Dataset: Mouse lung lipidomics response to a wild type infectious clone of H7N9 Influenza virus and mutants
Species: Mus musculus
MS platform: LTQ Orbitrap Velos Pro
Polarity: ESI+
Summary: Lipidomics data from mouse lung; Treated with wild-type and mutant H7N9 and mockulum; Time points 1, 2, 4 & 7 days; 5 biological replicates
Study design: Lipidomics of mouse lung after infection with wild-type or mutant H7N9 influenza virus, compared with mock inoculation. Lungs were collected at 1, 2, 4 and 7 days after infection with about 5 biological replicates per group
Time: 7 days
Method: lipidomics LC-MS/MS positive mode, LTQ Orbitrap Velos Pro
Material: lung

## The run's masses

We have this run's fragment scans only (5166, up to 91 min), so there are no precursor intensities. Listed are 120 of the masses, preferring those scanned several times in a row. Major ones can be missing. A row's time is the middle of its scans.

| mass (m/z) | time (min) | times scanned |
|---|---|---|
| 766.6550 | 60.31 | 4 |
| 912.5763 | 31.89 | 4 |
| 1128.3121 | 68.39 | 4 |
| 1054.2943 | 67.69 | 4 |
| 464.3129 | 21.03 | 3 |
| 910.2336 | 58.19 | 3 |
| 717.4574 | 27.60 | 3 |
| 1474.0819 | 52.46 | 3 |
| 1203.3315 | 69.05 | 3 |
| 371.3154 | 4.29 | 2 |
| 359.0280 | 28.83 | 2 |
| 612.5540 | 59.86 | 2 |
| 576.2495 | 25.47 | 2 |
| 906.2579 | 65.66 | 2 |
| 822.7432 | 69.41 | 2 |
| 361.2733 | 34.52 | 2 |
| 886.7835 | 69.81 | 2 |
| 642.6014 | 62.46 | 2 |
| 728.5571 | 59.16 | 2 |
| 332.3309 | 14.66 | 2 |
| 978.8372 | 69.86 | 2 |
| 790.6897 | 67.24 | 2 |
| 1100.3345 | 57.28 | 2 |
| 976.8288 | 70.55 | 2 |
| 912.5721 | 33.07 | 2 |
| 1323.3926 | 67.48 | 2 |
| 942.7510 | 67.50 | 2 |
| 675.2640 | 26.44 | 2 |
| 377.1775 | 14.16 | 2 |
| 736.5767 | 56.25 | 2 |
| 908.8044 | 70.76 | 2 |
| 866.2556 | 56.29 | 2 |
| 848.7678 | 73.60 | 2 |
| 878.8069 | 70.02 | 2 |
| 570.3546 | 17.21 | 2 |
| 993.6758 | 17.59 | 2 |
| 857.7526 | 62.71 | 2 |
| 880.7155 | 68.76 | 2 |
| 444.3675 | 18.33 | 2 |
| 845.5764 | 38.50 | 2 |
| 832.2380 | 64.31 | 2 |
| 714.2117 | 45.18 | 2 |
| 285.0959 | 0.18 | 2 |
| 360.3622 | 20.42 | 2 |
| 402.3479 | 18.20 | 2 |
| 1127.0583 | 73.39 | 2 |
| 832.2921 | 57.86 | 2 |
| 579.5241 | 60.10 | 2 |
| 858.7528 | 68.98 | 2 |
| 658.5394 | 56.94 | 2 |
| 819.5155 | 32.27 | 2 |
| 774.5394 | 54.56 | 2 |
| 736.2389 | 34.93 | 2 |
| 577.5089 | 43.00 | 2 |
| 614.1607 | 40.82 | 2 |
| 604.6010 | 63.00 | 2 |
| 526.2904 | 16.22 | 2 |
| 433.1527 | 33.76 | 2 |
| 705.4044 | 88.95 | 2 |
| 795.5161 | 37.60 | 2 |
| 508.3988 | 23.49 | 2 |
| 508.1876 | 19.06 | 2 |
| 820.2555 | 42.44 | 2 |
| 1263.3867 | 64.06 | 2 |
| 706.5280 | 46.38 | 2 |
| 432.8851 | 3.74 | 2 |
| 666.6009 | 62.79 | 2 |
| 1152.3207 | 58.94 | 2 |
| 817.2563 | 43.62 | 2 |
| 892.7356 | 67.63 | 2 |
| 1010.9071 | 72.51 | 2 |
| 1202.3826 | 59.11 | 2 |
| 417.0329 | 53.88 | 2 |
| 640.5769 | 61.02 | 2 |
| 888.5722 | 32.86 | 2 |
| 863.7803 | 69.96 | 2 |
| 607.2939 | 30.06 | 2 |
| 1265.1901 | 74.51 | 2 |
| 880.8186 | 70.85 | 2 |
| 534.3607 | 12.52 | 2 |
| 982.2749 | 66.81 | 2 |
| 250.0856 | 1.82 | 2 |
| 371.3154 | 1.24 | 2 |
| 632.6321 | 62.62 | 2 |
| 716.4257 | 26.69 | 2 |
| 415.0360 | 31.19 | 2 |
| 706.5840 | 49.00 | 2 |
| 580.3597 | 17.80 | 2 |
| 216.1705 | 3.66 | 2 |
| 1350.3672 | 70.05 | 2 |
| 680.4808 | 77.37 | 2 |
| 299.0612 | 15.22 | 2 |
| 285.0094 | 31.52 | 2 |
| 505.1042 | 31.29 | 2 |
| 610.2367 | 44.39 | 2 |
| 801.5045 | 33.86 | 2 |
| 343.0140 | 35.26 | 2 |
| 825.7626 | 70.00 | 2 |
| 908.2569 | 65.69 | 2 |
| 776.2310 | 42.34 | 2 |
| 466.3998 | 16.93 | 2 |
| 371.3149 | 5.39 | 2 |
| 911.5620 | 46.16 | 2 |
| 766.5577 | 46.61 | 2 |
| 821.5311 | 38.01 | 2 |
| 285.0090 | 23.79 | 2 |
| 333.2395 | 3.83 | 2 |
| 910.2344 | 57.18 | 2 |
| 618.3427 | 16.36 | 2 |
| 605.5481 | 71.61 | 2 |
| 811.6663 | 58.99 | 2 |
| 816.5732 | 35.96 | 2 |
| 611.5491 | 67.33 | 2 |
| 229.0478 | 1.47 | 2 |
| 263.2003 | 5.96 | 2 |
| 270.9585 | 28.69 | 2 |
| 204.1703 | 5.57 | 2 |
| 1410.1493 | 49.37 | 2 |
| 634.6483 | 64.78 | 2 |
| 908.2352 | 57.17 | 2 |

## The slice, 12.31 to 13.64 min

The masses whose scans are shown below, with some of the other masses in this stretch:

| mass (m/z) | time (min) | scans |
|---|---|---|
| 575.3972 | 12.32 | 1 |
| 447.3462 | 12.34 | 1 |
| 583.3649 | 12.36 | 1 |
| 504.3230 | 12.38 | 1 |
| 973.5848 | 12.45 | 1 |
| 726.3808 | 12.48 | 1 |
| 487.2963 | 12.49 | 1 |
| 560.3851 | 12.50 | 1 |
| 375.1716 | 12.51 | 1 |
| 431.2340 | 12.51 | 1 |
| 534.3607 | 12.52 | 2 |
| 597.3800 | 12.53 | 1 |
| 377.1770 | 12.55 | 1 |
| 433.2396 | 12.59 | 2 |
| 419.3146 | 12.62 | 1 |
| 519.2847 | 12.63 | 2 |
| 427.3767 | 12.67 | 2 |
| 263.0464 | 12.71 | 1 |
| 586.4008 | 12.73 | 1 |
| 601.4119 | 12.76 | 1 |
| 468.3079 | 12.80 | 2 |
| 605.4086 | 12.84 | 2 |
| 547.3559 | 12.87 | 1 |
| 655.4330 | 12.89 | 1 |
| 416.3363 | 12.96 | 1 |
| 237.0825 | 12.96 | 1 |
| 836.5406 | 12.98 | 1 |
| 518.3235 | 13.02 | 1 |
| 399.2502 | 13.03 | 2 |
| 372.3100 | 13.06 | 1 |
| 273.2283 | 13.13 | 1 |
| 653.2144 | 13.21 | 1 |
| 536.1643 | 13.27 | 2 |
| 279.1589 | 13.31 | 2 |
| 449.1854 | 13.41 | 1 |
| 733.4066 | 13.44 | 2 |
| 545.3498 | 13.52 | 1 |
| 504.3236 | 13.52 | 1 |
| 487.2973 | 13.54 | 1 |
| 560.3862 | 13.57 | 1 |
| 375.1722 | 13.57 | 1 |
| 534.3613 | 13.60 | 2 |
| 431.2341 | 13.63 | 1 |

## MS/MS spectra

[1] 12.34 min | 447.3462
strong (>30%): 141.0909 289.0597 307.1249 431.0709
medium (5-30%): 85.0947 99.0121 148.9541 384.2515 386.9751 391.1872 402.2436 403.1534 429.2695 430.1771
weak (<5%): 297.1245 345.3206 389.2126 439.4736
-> Best ion formula, uncertain: C28H47O4+. Much of the strong signal is not assigned to this ion.

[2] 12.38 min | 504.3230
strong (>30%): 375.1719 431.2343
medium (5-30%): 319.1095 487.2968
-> Best ion formula, uncertain: C29H47NO4P+.
Fragment ions: 319.1095 C17H20O4P+ (C12H27N lost); 375.1719 C21H28O4P+ (C8H19N lost); 431.2343 C25H36O4P+ (C4H11N lost); 487.2968 C29H44O4P+ (NH3 lost)
Chance of each structure for C29H43O4P [M+NH4]+: 46% CC(C)(C)c1cc2c(c(C(C)(C)C)c1)OP(=O)(O)Oc1c(cc(C(C)(C)C)cc1C(C)(C)C)C2; 54% not listed

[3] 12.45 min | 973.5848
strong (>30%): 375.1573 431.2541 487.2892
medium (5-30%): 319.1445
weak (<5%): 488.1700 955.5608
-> Likely formula C29H43O4P ([2M+H]+, ion C58H87O8P2+). This ion alone may not settle the call.

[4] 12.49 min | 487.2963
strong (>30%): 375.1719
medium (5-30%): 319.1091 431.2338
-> Elutes with scan 3, and together they fit one molecule, C29H43O4P, as [2M+H]+ there and [M+H]+ here. So this ion is probably C29H44O4P+.
Fragment ions: 319.1091 C17H20O4P+ (C12H24 lost); 375.1719 C21H28O4P+ (C8H16 lost); 431.2338 C25H36O4P+ (C4H8 lost)
Chance of each structure for C29H43O4P [M+H]+: 52% CC(C)(C)c1cc2c(c(C(C)(C)C)c1)OP(=O)(O)Oc1c(cc(C(C)(C)C)cc1C(C)(C)C)C2; 4% CC(C)(C)c1ccc2c(C(C)(C)C)c1Cc1c(C(C)(C)C)ccc(c1C(C)(C)C)OP(=O)(O)O2; 4% COP1(=O)Oc2c(cc(C(C)(C)C)cc2C(C)(C)C)-c2cc(C(C)(C)C)cc(C(C)(C)C)c2O1; 4% CC(C)(C)c1cc2c(c(C(C)(C)C)c1)Cc1c(cc(C(C)(C)C)cc1C(C)(C)C)OP(=O)(O)O2; 36% not listed

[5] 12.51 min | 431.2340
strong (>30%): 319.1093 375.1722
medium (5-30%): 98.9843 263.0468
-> Mass differences fit C4H8 to 375.1722. Formula candidates: C25H36O4P+, score 0.24.

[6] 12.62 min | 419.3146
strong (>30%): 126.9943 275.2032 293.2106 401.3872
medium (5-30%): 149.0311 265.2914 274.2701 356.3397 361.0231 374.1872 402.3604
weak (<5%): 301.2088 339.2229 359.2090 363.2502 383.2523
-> Best ion formula, uncertain: C26H43O4+.

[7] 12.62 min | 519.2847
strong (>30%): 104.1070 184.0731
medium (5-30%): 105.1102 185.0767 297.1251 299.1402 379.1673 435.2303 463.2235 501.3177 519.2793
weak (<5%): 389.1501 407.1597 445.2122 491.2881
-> Mass differences fit C4H8 to 463.2235. Low-mass fragments fit 104.1070 C5H14NO+. Possible markers: 104.1070 (choline).

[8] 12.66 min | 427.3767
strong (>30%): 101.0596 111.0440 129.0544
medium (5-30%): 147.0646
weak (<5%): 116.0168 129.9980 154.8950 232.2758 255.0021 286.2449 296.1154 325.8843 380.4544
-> Likely formula C26H50O4 ([M+H]+, ion C26H51O4+).
Fragment ions: 101.0596 C5H9O2+; 111.0440 C6H7O2+; 129.0544 C6H9O3+; 147.0646 C6H11O4+
Chance of each structure for C26H50O4 [M+H]+: 21% bis(8-methylnonyl) hexanedioate, CC(C)CCCCCCCOC(=O)CCCCC(=O)OCCCCCCCC(C)C; 8% didecyl hexanedioate, CCCCCCCCCCOC(=O)CCCCC(=O)OCCCCCCCCCC; 3% bis(5-methyl-2-propan-2-ylhexyl) hexanedioate, CC(C)CCC(COC(=O)CCCCC(=O)OCC(CCC(C)C)C(C)C)C(C)C; 68% not listed

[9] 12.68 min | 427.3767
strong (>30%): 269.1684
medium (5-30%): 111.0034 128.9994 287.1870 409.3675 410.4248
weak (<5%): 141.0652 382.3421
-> Ion formula C26H51O4+; adduct and structure open. A better scan would help confirm this. Much of the strong signal is not assigned to this ion.

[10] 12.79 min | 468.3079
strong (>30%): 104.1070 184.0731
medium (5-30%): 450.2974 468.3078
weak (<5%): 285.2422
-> LPC 14:0, C22H46NO7P, [M+H]+; lysophosphatidylcholine by its class-specific fragments.
Fragment ions: 104.1070 C5H14NO+; 184.0731 C5H15NO4P+; 285.2422 C17H33O3+ (C5H14NO4P lost); 450.2974 C22H45NO6P+ (H2O lost); 468.3078 precursor

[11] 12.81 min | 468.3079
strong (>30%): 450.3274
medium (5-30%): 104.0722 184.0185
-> Best ion formula, uncertain: C22H47NO7P+. Much of the strong signal is not assigned to this ion.

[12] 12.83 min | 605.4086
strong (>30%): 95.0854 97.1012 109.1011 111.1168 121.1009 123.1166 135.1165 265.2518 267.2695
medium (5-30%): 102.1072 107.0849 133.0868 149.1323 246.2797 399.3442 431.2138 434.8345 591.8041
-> Low-mass fragments fit 149.1323 C11H17+, 135.1165 C10H15+, 123.1166 C9H15+, 121.1009 C9H13+, 111.1168 C8H15+, 109.1011 C8H13+, 107.0849 C8H11+, 97.1012 C7H13+, 95.0854 C7H11+.

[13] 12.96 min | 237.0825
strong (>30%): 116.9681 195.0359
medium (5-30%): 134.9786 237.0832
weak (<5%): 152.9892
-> Likely inorganic or metal-containing ion.

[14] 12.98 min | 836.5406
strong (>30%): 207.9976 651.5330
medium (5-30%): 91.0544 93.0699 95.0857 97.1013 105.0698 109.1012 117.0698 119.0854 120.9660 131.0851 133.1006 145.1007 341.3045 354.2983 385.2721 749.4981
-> PS 40:6, C46H78NO10P, [M+H]+; phosphatidylserine by its class-specific fragments.
Fragment ions: 91.0544 C7H7+; 93.0699 C7H9+; 95.0857 C7H11+; 97.1013 C7H13+; 105.0698 C8H9+; 109.1012 C8H13+; 117.0698 C9H9+; 119.0854 C9H11+; 131.0851 C10H11+; 133.1006 C10H13+; 145.1007 C11H13+; 341.3045 C21H41O3+

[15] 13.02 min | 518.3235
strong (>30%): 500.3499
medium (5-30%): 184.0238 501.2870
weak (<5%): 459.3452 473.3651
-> Ion formula C26H49NO7P+; adduct and structure open. A better scan would help confirm this. Much of the strong signal is not assigned to this ion.

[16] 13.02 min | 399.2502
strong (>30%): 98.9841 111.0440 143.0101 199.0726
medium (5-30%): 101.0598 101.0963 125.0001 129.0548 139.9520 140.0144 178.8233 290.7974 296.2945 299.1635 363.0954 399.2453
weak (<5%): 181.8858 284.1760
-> [M+H]+ of C18H39O7P; probably Tri(butoxyethyl)phosphate, CCCCOCCOP(=O)(OCCOCCCC)OCCOCCCC or a near isomer.
Fragment ions: 98.9841 H4O4P+; 101.0598 C5H9O2+; 101.0963 C6H13O+; 111.0440 C6H7O2+; 125.0001 C2H6O4P+; 129.0548 C6H9O3+; 143.0101 C2H8O5P+; 199.0726 C6H16O5P+
Chance of each structure for C18H39O7P [M+H]+: 43% Tri(butoxyethyl)phosphate, CCCCOCCOP(=O)(OCCOCCCC)OCCOCCCC; 57% not listed

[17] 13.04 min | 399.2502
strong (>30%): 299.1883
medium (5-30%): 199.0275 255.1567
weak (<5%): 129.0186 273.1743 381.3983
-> Ion formula C18H40O7P+; adduct and structure open. A better scan would help confirm this. Much of the strong signal is not assigned to this ion.

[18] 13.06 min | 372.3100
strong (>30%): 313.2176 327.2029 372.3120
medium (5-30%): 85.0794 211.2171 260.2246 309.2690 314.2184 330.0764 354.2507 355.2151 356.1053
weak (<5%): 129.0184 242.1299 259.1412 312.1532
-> Best ion formula, uncertain: C21H42NO4+. A better scan would help confirm this. Much of the strong signal is not assigned to this ion.

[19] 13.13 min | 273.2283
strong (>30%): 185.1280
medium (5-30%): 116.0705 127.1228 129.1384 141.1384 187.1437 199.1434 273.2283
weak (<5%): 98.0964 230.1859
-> Likely formula C13H28N4O2 ([M+H]+, ion C13H29N4O2+).
Fragment ions: 116.0705 C5H10NO2+ (C8H19N3 lost); 127.1228 C7H15N2+ (C6H14N2O2 lost); 129.1384 C7H17N2+ (C6H12N2O2 lost); 141.1384 C8H17N2+ (C5H12N2O2 lost); 185.1280 C9H17N2O2+ (C4H12N2 lost); 187.1437 C9H19N2O2+ (C4H10N2 lost); 199.1434 C10H19N2O2+ (C3H10N2 lost); 230.1859 C11H24N3O2+ (C2H5N lost); 273.2283 precursor

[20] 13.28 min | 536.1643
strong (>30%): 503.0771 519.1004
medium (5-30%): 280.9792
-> Likely siloxane background ion. A better scan would help confirm this.

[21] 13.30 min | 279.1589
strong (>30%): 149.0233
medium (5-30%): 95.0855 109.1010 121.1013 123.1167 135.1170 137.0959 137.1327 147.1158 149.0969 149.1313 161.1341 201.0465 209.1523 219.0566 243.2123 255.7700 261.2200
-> Likely formula C16H22O4 ([M+H]+, ion C16H23O4+). Class: Benzene and substituted derivatives.
Fragment ions: 95.0855 C7H11+ (C9H12O4 lost); 109.1010 C8H13+ (C8H10O4 lost); 121.1013 C9H13+ (C7H10O4 lost); 123.1167 C9H15+ (C7H8O4 lost); 135.1170 C10H15+ (C6H8O4 lost); 137.0959 C9H13O+ (C7H10O3 lost); 137.1327 C10H17+ (C6H6O4 lost); 147.1158 C11H15+ (C5H8O4 lost); 149.0233 C8H5O3+ (C8H18O lost); 149.0969 C10H13O+ (C6H10O3 lost)
Chance of each structure for C16H22O4 [M+H]+: 11% Dibutyl phthalate, CCCCOC(=O)c1ccccc1C(=O)OCCCC; 4% Diisobutyl phthalate, CC(C)COC(=O)c1ccccc1C(=O)OCC(C)C; 85% not listed

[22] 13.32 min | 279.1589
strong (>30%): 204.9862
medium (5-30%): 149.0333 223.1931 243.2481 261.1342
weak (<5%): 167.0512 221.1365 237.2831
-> Ion formula C16H23O4+; adduct and structure open. A better scan would help confirm this. Much of the strong signal is not assigned to this ion.

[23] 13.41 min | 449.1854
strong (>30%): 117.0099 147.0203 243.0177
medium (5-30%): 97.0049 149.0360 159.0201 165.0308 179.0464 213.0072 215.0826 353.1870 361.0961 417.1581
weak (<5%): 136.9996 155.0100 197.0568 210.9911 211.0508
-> Best ion formula, uncertain: C20H35O7P2+.
Fragment ions: 97.0049 CH6O3P+; 147.0203 C5H8O3P+; 149.0360 C5H10O3P+; 159.0201 C6H8O3P+; 165.0308 C5H10O4P+; 179.0464 C6H12O4P+; 211.0508 C10H12O3P+; 213.0072 C5H11O5P2+; 215.0826 C10H16O3P+; 243.0177 C6H13O6P2+; 353.1870 C19H30O4P+ (CH5O3P lost); 361.0961 C15H23O6P2+ (C5H12O lost); 417.1581 C19H31O6P2+ (CH4O lost)

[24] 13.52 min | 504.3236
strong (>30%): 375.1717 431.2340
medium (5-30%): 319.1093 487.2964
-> Best ion formula, uncertain: C29H47NO4P+.
Fragment ions: 319.1093 C17H20O4P+ (C12H27N lost); 375.1717 C21H28O4P+ (C8H19N lost); 431.2340 C25H36O4P+ (C4H11N lost); 487.2964 C29H44O4P+ (NH3 lost)
Chance of each structure for C29H43O4P [M+NH4]+: 46% CC(C)(C)c1cc2c(c(C(C)(C)C)c1)OP(=O)(O)Oc1c(cc(C(C)(C)C)cc1C(C)(C)C)C2; 54% not listed

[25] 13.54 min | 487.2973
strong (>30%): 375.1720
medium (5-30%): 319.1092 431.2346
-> Likely formula C29H43O4P ([M+H]+, ion C29H44O4P+).
Fragment ions: 319.1092 C17H20O4P+ (C12H24 lost); 375.1720 C21H28O4P+ (C8H16 lost); 431.2346 C25H36O4P+ (C4H8 lost)
Chance of each structure for C29H43O4P [M+H]+: 52% CC(C)(C)c1cc2c(c(C(C)(C)C)c1)OP(=O)(O)Oc1c(cc(C(C)(C)C)cc1C(C)(C)C)C2; 4% CC(C)(C)c1ccc2c(C(C)(C)C)c1Cc1c(C(C)(C)C)ccc(c1C(C)(C)C)OP(=O)(O)O2; 4% COP1(=O)Oc2c(cc(C(C)(C)C)cc2C(C)(C)C)-c2cc(C(C)(C)C)cc(C(C)(C)C)c2O1; 4% CC(C)(C)c1cc2c(c(C(C)(C)C)c1)Cc1c(cc(C(C)(C)C)cc1C(C)(C)C)OP(=O)(O)O2; 36% not listed

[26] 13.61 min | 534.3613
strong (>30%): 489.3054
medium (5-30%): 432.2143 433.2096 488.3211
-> Mass differences fit C2H7N to 489.3054, C2H6O to 488.3211. Formula candidates: C27H52NO9+, score 0.17.

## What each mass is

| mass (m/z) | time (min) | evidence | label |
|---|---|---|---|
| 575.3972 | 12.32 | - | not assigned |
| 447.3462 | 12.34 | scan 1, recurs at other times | tentatively C28H47O4+ (the spectrum may be mixed) (perhaps background, or a peak's tail) |
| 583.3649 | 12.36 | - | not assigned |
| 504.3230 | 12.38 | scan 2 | tentatively C29H47NO4P+ |
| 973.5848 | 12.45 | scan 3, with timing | probably [2M+H]+ of the molecule that gives 487.2963 (C29H43O4P) |
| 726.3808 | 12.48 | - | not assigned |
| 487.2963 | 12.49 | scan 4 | probably C29H43O4P [M+H]+ |
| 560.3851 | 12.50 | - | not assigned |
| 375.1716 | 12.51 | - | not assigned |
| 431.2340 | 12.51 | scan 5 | not assigned |
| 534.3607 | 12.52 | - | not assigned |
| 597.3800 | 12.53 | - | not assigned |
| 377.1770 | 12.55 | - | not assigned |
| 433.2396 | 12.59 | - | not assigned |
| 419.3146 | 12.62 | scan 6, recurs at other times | tentatively C26H43O4+ (perhaps background, or a peak's tail) |
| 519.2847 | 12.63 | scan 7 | not assigned |
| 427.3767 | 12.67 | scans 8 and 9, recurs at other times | probably C26H50O4 [M+H]+ (perhaps background, or a peak's tail) |
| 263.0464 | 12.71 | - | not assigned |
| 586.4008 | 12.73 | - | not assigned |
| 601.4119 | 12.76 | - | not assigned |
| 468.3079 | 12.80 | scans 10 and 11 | LPC 14:0, C22H46NO7P [M+H]+ |
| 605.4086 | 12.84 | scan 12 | not assigned |
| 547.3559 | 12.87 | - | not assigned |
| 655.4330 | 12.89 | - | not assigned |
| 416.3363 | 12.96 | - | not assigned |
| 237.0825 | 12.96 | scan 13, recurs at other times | probably an inorganic or metal-containing ion (perhaps background, or a peak's tail) |
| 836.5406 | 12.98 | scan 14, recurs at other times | PS 40:6, C46H78NO10P [M+H]+ (perhaps background, or a peak's tail) |
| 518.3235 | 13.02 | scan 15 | probably C26H49NO7P+ (the spectrum may be mixed) |
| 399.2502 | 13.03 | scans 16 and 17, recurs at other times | likely Tri(butoxyethyl)phosphate or an isomer, C18H39O7P [M+H]+, usually a lab contaminant (perhaps background, or a peak's tail) |
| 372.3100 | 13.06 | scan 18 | tentatively C21H42NO4+ (the spectrum may be mixed) |
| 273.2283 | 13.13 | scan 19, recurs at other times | probably C13H28N4O2 [M+H]+ (perhaps background, or a peak's tail) |
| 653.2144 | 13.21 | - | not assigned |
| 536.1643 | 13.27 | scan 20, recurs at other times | probably a siloxane background ion (perhaps background, or a peak's tail) |
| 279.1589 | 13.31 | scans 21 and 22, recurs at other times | probably C16H22O4 [M+H]+ (perhaps background, or a peak's tail) |
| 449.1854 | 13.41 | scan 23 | tentatively C20H35O7P2+ |
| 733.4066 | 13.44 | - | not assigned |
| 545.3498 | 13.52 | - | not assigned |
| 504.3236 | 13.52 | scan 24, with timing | probably [M+NH4]+ of the molecule that gives 487.2973 (C29H43O4P) |
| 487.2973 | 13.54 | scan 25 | probably C29H43O4P [M+H]+ |
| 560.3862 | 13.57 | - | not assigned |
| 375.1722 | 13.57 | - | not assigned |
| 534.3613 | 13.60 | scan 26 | not assigned |
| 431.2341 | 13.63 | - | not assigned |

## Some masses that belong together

- At 12.49 min, 2 masses probably come from one molecule, C29H43O4P: 487.2963 [M+H]+ and 973.5848 [2M+H]+.
- At 13.54 min, 2 masses probably come from one molecule, C29H43O4P: 487.2973 [M+H]+ and 504.3236 [M+NH4]+.